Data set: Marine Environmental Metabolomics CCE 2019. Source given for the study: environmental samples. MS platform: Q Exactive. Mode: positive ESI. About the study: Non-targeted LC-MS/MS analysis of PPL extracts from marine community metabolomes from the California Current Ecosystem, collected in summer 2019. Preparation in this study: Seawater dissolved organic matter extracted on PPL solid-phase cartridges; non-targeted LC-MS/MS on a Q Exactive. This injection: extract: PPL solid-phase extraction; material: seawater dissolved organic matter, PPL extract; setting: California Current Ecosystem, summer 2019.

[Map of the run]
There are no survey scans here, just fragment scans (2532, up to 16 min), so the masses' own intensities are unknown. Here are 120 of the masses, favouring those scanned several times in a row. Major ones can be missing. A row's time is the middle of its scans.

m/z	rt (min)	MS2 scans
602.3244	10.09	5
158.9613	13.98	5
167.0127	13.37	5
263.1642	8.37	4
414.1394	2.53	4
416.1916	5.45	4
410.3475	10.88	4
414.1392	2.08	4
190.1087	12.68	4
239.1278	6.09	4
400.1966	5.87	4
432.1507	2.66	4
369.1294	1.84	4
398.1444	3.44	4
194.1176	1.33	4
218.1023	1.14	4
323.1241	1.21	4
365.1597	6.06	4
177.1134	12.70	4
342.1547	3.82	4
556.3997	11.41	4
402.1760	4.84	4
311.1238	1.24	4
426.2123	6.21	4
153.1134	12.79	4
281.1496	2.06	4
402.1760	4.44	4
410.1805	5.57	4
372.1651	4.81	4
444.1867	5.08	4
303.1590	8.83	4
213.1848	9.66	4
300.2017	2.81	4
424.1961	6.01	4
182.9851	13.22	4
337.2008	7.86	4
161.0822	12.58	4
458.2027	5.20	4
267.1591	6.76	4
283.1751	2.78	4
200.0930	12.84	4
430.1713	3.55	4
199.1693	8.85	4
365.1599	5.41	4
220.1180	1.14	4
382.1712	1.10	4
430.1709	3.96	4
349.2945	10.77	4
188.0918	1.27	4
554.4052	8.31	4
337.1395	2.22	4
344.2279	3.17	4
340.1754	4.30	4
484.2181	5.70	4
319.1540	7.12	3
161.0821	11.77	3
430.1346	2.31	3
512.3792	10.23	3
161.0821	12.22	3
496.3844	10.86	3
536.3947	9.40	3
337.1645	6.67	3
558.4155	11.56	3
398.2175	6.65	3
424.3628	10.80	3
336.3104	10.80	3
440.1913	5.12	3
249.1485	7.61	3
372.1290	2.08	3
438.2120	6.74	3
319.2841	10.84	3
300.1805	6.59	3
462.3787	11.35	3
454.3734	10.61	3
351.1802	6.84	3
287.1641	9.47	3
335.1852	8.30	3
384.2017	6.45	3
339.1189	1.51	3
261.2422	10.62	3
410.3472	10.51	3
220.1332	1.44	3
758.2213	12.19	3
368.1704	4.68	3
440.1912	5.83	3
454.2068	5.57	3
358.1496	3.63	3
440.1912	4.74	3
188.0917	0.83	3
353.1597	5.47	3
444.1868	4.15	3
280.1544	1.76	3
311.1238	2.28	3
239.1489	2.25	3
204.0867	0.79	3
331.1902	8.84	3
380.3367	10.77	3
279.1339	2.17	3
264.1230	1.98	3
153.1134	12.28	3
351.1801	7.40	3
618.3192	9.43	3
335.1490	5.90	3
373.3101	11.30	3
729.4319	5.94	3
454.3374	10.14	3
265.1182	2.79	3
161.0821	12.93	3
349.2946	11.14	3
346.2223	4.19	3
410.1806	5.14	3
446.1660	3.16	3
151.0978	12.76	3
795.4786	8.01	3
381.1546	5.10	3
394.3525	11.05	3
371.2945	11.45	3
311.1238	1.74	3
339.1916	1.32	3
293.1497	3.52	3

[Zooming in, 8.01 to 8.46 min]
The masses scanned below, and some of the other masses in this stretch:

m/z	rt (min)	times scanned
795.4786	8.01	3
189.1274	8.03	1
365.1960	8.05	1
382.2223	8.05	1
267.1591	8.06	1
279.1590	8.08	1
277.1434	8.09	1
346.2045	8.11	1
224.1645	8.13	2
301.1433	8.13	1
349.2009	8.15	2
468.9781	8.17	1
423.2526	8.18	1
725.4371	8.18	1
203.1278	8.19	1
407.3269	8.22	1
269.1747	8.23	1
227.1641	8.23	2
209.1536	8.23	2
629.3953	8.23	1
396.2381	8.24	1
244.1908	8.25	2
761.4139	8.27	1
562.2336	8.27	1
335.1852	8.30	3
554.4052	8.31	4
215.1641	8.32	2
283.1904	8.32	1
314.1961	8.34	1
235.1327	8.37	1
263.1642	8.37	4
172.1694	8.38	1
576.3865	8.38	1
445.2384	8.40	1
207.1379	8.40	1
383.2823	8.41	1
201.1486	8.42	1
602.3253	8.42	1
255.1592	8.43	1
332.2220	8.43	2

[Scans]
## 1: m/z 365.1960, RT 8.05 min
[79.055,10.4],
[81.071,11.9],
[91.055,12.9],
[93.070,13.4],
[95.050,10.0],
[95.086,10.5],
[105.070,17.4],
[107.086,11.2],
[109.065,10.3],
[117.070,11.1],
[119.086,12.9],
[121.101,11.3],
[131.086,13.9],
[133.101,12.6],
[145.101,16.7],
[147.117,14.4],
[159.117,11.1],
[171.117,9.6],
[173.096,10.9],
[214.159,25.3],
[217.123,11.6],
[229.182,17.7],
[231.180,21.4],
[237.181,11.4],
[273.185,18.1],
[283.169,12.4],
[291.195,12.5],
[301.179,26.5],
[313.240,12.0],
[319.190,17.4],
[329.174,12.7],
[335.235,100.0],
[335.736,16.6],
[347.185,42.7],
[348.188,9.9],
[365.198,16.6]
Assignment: C20H29O6+; most likely C20H28O6 as [M+H]+. No structure assigned.

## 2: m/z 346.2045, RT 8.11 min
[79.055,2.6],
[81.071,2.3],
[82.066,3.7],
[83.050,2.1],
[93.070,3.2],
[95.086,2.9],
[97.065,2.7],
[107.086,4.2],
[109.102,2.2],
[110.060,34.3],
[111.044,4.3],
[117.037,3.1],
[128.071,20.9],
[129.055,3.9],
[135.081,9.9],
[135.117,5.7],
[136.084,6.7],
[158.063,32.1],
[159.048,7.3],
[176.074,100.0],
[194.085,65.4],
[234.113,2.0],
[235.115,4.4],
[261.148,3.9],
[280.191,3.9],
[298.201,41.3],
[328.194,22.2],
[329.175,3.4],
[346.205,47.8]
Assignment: Tentative composition C17H32NO4S+.
Peak assignments: 346.205 = C17H32NO4S+ (precursor); 298.201 = C16H28NO4+; 235.115 = C14H19OS+; 194.085 = C7H16NO3S+; 176.074 = C7H14NO2S+; 159.048 = C7H11O2S+; 158.063 = C7H12NOS+; 135.117 = C10H15+; 135.081 = C9H11O+; 128.071 = C6H10NO2+; 111.044 = C6H7O2+; 110.060 = C6H8NO+; 107.086 = C8H11+

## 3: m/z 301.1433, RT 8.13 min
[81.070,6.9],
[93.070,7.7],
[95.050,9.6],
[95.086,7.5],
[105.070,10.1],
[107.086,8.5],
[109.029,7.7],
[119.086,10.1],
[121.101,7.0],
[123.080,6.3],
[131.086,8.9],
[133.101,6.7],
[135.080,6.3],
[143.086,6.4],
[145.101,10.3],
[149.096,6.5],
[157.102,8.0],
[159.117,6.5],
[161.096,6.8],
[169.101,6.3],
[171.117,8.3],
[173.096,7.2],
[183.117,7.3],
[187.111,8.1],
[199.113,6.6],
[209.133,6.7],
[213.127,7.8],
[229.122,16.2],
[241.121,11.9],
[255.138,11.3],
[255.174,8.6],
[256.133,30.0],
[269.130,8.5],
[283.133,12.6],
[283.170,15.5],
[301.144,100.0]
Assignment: Ion formula C18H21O4+; adduct and structure open.
Peak assignments: 301.144 = C18H21O4+ (precursor); 283.133 = C18H19O3+; 255.138 = C17H19O2+; 229.122 = C15H17O2+; 213.127 = C15H17O+; 209.133 = C16H17+; 199.113 = C14H15O+; 183.117 = C14H15+; 173.096 = C12H13O+; 171.117 = C13H15+; 169.101 = C13H13+; 161.096 = C11H13O+; 159.117 = C12H15+; 157.102 = C12H13+; 149.096 = C10H13O+; 143.086 = C11H11+; 135.080 = C9H11O+; 131.086 = C10H11+; 123.080 = C8H11O+; 119.086 = C9H11+; 109.029 = C6H5O2+; 107.086 = C8H11+; 105.070 = C8H9+; 95.086 = C7H11+; 95.050 = C6H7O+; 93.070 = C7H9+; 81.070 = C6H9+

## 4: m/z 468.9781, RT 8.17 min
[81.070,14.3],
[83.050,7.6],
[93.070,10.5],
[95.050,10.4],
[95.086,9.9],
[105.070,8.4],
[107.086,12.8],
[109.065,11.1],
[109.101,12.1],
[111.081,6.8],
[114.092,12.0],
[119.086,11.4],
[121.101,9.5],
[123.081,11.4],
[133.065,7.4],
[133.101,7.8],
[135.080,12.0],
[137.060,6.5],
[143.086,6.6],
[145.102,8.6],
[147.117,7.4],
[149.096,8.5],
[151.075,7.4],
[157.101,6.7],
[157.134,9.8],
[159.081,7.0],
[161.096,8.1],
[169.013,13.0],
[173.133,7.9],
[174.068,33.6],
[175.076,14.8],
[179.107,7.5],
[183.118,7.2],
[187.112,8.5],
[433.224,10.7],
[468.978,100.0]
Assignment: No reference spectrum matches. Formula: undetermined. By mass alone: 173.133 C13H17+, 161.096 C11H13O+, 157.134 C8H17N2O+, 149.096 C10H13O+, 143.086 C11H11+, 135.080 C9H11O+, 123.081 C8H11O+, 119.086 C9H11+, 114.092 C6H12NO+, 111.081 C7H11O+, 109.101 C8H13+, 109.065 C7H9O+, 107.086 C8H11+, 105.070 C8H9+, 95.086 C7H11+, 95.050 C6H7O+, 93.070 C7H9+, 83.050 C5H7O+, 81.070 C6H9+.

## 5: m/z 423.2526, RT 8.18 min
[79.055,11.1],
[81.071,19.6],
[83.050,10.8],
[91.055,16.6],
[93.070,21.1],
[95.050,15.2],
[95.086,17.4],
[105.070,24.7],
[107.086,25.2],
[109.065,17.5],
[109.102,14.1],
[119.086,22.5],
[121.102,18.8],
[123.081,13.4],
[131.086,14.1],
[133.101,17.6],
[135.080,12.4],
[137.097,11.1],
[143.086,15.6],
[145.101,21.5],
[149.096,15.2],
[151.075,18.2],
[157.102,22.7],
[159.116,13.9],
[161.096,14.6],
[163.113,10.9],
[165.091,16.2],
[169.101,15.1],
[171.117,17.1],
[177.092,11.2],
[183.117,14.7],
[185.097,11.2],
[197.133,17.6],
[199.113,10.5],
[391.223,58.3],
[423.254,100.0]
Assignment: Ion formula C27H35O4+; adduct and structure open.
Peak assignments: 423.254 = C27H35O4+ (precursor); 199.113 = C14H15O+; 197.133 = C15H17+; 185.097 = C13H13O+; 183.117 = C14H15+; 177.092 = C11H13O2+; 171.117 = C13H15+; 169.101 = C13H13+; 165.091 = C10H13O2+; 163.113 = C11H15O+; 161.096 = C11H13O+; 159.116 = C12H15+; 157.102 = C12H13+; 151.075 = C9H11O2+; 149.096 = C10H13O+; 143.086 = C11H11+; 137.097 = C9H13O+; 135.080 = C9H11O+; 131.086 = C10H11+; 123.081 = C8H11O+; 119.086 = C9H11+; 109.102 = C8H13+; 109.065 = C7H9O+; 107.086 = C8H11+; 105.070 = C8H9+; 95.086 = C7H11+; 95.050 = C6H7O+; 93.070 = C7H9+; 91.055 = C7H7+; 83.050 = C5H7O+; 81.071 = C6H9+; 79.055 = C6H7+

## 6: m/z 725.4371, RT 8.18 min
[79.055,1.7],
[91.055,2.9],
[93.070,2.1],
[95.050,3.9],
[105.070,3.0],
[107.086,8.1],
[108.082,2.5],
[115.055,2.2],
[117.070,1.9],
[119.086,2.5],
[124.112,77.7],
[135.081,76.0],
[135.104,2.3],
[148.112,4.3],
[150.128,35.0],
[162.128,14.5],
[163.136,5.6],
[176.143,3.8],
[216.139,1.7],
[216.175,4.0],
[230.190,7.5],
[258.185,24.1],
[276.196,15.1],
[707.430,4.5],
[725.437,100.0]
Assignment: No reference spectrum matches. Formula: undetermined. By mass alone: 150.128 C10H16N+, 148.112 C10H14N+, 135.081 C9H11O+, 124.112 C8H14N+, 107.086 C8H11+.

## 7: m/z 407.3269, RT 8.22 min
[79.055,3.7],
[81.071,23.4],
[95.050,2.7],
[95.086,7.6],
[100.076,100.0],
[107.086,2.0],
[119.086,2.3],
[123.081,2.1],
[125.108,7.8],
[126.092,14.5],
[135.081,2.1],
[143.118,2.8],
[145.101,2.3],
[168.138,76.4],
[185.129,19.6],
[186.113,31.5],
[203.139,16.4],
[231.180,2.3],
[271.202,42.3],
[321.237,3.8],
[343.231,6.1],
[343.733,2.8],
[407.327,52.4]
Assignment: C24H43N2O3+; most likely C24H42N2O3 as [M+H]+. No structure assigned.
Peak assignments: 407.327 = C24H43N2O3+ (precursor); 271.202 = C14H27N2O3+; 203.139 = C9H19N2O3+; 186.113 = C9H16NO3+; 185.129 = C9H17N2O2+; 168.138 = C10H18NO+; 126.092 = C7H12NO+; 125.108 = C7H13N2+; 100.076 = C5H10NO+; 95.086 = C7H11+; 81.071 = C6H9+

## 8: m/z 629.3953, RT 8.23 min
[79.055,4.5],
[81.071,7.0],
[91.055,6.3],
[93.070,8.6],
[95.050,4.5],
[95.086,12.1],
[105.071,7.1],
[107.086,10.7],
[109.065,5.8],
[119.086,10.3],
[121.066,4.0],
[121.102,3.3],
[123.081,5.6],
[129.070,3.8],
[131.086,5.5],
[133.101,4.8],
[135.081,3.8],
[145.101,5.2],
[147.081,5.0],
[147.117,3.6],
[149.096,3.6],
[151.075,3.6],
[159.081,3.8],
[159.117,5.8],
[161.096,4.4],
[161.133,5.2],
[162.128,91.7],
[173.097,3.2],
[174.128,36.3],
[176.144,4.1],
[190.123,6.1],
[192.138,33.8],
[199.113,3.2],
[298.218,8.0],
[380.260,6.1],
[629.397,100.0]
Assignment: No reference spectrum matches. Formula: undetermined. By mass alone: 162.128 C11H16N+, 161.133 C12H17+, 159.117 C12H15+, 131.086 C10H11+, 123.081 C8H11O+, 119.086 C9H11+, 109.065 C7H9O+, 107.086 C8H11+, 105.071 C8H9+, 95.086 C7H11+, 93.070 C7H9+, 91.055 C7H7+.

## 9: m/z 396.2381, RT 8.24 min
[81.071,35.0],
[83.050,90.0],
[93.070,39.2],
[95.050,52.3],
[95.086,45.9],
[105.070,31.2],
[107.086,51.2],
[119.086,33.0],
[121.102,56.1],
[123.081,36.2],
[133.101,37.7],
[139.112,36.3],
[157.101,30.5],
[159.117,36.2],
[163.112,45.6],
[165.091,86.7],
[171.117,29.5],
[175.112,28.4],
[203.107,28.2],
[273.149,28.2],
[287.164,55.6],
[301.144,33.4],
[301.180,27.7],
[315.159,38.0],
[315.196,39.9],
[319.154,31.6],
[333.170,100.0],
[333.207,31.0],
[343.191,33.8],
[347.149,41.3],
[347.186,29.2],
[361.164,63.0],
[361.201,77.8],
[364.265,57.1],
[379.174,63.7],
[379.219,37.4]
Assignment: C21H34NO6+; most likely C21H30O6 as [M+NH4]+. No structure assigned.
Peak assignments: 361.201 = C21H29O5+; 347.186 = C20H27O5+; 343.191 = C21H27O4+; 333.207 = C20H29O4+; 315.196 = C20H27O3+; 301.180 = C19H25O3+; 301.144 = C18H21O4+; 287.164 = C18H23O3+; 203.107 = C13H15O2+; 175.112 = C12H15O+; 171.117 = C13H15+; 165.091 = C10H13O2+; 163.112 = C11H15O+; 159.117 = C12H15+; 157.101 = C12H13+; 139.112 = C9H15O+; 123.081 = C8H11O+; 119.086 = C9H11+; 107.086 = C8H11+; 105.070 = C8H9+; 95.086 = C7H11+; 95.050 = C6H7O+; 93.070 = C7H9+; 83.050 = C5H7O+; 81.071 = C6H9+

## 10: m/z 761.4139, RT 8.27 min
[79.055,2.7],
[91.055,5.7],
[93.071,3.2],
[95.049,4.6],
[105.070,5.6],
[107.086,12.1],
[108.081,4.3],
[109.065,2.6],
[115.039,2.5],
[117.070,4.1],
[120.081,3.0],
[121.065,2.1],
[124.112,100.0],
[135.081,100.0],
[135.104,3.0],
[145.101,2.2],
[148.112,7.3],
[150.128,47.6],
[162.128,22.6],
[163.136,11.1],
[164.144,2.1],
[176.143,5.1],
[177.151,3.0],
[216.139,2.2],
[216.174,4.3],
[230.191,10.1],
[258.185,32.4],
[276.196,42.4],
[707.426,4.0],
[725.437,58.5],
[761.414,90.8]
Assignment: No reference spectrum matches. Formula: undetermined. By mass alone: 150.128 C10H16N+, 135.081 C9H11O+, 124.112 C8H14N+, 107.086 C8H11+, 105.070 C8H9+, 91.055 C7H7+.

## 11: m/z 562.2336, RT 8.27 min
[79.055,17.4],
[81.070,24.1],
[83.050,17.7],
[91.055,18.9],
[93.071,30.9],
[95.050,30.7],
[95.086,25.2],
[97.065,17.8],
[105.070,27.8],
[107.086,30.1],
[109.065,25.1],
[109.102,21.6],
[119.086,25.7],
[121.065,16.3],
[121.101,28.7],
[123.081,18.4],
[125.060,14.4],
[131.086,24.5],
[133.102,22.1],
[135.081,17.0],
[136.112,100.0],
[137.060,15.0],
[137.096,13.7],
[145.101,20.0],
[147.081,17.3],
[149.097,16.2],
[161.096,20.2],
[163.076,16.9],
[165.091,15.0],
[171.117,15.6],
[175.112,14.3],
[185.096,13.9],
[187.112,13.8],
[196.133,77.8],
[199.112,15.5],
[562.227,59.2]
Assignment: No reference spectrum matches. Candidate ion formulas, none certain: C21H40NO16+ 0.83; C34H32N3O5+ 0.15. If C21H40NO16+: fragment formulas: 199.112 C14H15O+, 196.133 C11H18NO2+, 187.112 C13H15O+, 185.096 C13H13O+, 175.112 C12H15O+, 171.117 C13H15+, 165.091 C10H13O2+, 163.076 C10H11O2+, 161.096 C11H13O+, 149.097 C10H13O+, 147.081 C10H11O+, 137.096 C9H13O+, 137.060 C8H9O2+, 136.112 C9H14N+, 135.081 C9H11O+, 131.086 C10H11+, 125.060 C7H9O2+, 123.081 C8H11O+, 121.065 C8H9O+, 119.086 C9H11+, 109.102 C8H13+, 109.065 C7H9O+, 107.086 C8H11+, 105.070 C8H9+, 97.065 C6H9O+, 95.086 C7H11+, 95.050 C6H7O+, 93.071 C7H9+, 91.055 C7H7+, 83.050 C5H7O+, 81.070 C6H9+, 79.055 C6H7+.

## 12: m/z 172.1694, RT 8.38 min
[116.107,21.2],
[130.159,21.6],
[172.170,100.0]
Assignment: C10H22NO+; most likely C10H21NO as [M+H]+. No structure assigned. Likely class: Carboxylic acids and derivatives.
Candidates for C10H21NO [M+H]+, with the chance of each: N,N-Dibutylacetamide, CCCCN(CCCC)C(C)=O, p=0.39; none of these, p=0.61
Peak assignments: 172.170 = C10H22NO+ (precursor); 130.159 = C8H20N+; 116.107 = C6H14NO+

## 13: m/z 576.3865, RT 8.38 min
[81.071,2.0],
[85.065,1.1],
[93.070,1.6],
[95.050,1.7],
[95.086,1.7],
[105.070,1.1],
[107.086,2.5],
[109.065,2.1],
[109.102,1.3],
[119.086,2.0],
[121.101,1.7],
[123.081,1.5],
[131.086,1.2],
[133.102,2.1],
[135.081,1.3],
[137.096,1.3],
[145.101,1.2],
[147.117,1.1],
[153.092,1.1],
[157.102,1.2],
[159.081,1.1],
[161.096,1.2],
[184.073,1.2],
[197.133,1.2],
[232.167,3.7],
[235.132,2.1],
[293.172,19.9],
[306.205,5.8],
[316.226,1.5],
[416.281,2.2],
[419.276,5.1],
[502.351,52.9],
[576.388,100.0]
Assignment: C31H55NNaO7+; most likely C31H55NO7 as [M+Na]+. No structure assigned.
Peak assignments: 576.388 = C31H55NNaO7+ (precursor); 502.351 = C28H49NNaO5+; 306.205 = C16H29NNaO3+; 293.172 = C15H26NaO4+; 235.132 = C12H20NaO3+; 232.167 = C13H23NNaO+; 107.086 = C8H11+

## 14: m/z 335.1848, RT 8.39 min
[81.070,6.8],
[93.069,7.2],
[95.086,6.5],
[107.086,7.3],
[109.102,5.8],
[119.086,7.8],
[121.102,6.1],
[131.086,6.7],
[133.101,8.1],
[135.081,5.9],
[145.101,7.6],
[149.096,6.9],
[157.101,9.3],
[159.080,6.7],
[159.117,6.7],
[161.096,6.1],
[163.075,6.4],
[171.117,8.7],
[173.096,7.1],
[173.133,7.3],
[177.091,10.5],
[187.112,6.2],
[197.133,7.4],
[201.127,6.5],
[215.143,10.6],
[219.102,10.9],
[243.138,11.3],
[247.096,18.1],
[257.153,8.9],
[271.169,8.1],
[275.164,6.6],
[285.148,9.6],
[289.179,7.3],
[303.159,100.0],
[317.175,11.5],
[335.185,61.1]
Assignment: Ion formula C19H27O5+; adduct and structure open.

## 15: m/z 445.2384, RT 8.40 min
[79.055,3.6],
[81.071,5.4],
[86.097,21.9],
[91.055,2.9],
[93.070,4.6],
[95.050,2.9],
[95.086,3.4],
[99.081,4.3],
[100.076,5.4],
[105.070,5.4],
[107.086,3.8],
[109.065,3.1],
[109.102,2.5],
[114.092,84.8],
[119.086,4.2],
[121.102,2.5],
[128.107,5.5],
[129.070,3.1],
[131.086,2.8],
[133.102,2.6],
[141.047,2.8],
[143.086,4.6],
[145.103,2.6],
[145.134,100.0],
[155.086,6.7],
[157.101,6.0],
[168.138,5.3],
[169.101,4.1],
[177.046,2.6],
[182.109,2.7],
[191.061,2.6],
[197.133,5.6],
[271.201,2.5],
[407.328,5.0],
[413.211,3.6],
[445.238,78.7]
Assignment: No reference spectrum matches. Formula: undetermined. By mass alone: 168.138 C10H18NO+, 145.134 C7H17N2O+, 128.107 C7H14NO+, 114.092 C6H12NO+, 105.070 C8H9+, 100.076 C5H10NO+, 86.097 C5H12N+, 81.071 C6H9+.

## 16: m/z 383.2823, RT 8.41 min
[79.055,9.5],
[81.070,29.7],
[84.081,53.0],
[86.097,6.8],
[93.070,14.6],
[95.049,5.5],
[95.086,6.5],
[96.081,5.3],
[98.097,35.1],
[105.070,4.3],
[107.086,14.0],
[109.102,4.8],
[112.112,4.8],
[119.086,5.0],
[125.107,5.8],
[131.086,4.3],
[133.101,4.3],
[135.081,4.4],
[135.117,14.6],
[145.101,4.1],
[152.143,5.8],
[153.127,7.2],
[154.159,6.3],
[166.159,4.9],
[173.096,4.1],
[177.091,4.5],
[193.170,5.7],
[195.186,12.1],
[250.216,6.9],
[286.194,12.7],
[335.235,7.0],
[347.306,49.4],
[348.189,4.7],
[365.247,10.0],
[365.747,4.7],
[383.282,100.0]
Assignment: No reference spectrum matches. Formula: undetermined. Precursor loses HCl to 347.306. By mass alone: 173.096 C12H13O+, 166.159 C11H20N+, 135.117 C10H15+, 135.081 C9H11O+, 131.086 C10H11+, 125.107 C7H13N2+, 119.086 C9H11+, 112.112 C7H14N+, 109.102 C8H13+, 107.086 C8H11+, 105.070 C8H9+, 98.097 C6H12N+, 96.081 C6H10N+, 95.086 C7H11+, 95.049 C6H7O+, 93.070 C7H9+, 86.097 C5H12N+, 84.081 C5H10N+, 81.070 C6H9+, 79.055 C6H7+.

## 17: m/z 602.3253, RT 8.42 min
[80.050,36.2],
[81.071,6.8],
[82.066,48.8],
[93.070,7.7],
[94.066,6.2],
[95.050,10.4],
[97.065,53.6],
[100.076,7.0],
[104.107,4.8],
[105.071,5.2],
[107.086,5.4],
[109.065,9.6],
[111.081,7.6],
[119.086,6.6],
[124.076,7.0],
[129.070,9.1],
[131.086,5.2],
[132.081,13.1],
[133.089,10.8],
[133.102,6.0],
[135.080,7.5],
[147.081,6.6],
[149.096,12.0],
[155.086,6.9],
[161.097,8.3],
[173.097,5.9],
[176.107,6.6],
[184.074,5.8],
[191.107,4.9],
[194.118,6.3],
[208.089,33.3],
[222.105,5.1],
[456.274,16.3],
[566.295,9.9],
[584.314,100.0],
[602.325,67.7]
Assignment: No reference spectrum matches. Formula: undetermined. By mass alone: 155.086 C12H11+, 149.096 C10H13O+, 147.081 C10H11O+, 132.081 C9H10N+, 131.086 C10H11+, 129.070 C10H9+, 124.076 C7H10NO+, 119.086 C9H11+, 111.081 C7H11O+, 109.065 C7H9O+, 107.086 C8H11+, 105.071 C8H9+, 100.076 C5H10NO+, 97.065 C6H9O+, 95.050 C6H7O+, 94.066 C6H8N+, 93.070 C7H9+, 82.066 C5H8N+, 81.071 C6H9+, 80.050 C5H6N+.

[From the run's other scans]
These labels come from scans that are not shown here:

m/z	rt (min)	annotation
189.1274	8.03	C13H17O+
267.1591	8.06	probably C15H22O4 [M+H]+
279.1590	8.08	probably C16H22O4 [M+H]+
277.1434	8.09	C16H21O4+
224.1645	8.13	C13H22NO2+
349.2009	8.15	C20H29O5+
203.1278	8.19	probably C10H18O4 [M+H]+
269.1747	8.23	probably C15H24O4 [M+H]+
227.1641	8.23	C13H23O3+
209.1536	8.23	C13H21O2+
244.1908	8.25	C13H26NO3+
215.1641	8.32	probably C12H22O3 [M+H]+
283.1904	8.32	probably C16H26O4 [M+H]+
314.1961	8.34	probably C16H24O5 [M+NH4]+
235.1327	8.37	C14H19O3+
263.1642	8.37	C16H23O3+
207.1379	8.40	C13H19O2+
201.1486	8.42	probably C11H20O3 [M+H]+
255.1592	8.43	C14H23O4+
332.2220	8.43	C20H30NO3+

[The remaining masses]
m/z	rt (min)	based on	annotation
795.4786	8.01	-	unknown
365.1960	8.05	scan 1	probably C20H28O6 [M+H]+
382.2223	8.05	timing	probably [M+NH4]+ of the molecule that gives 365.1960 (C20H28O6)
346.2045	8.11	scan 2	tentatively C17H32NO4S+
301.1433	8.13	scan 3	C18H21O4+
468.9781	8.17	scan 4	unknown
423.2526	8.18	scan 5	C27H35O4+
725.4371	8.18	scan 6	unknown
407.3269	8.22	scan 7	probably C24H42N2O3 [M+H]+
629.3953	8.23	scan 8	unknown
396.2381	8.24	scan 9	probably C21H30O6 [M+NH4]+
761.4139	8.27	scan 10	unknown
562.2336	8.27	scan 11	unknown
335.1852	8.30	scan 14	probably C19H27O5+
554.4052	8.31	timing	probably [M+H]+ of the molecule that gives 576.3865 (C31H55NO7)
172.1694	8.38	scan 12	probably C10H21NO [M+H]+
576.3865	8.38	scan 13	probably C31H55NO7 [M+Na]+
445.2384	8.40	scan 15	unknown
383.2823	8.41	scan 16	unknown
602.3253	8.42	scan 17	unknown

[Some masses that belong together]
- At 8.05 min, 2 masses probably come from one molecule, C20H28O6: 365.1960 [M+H]+ and 382.2223 [M+NH4]+.
- At 8.38 min, 2 masses probably come from one molecule, C31H55NO7: 576.3865 [M+Na]+ and 554.4052 [M+H]+.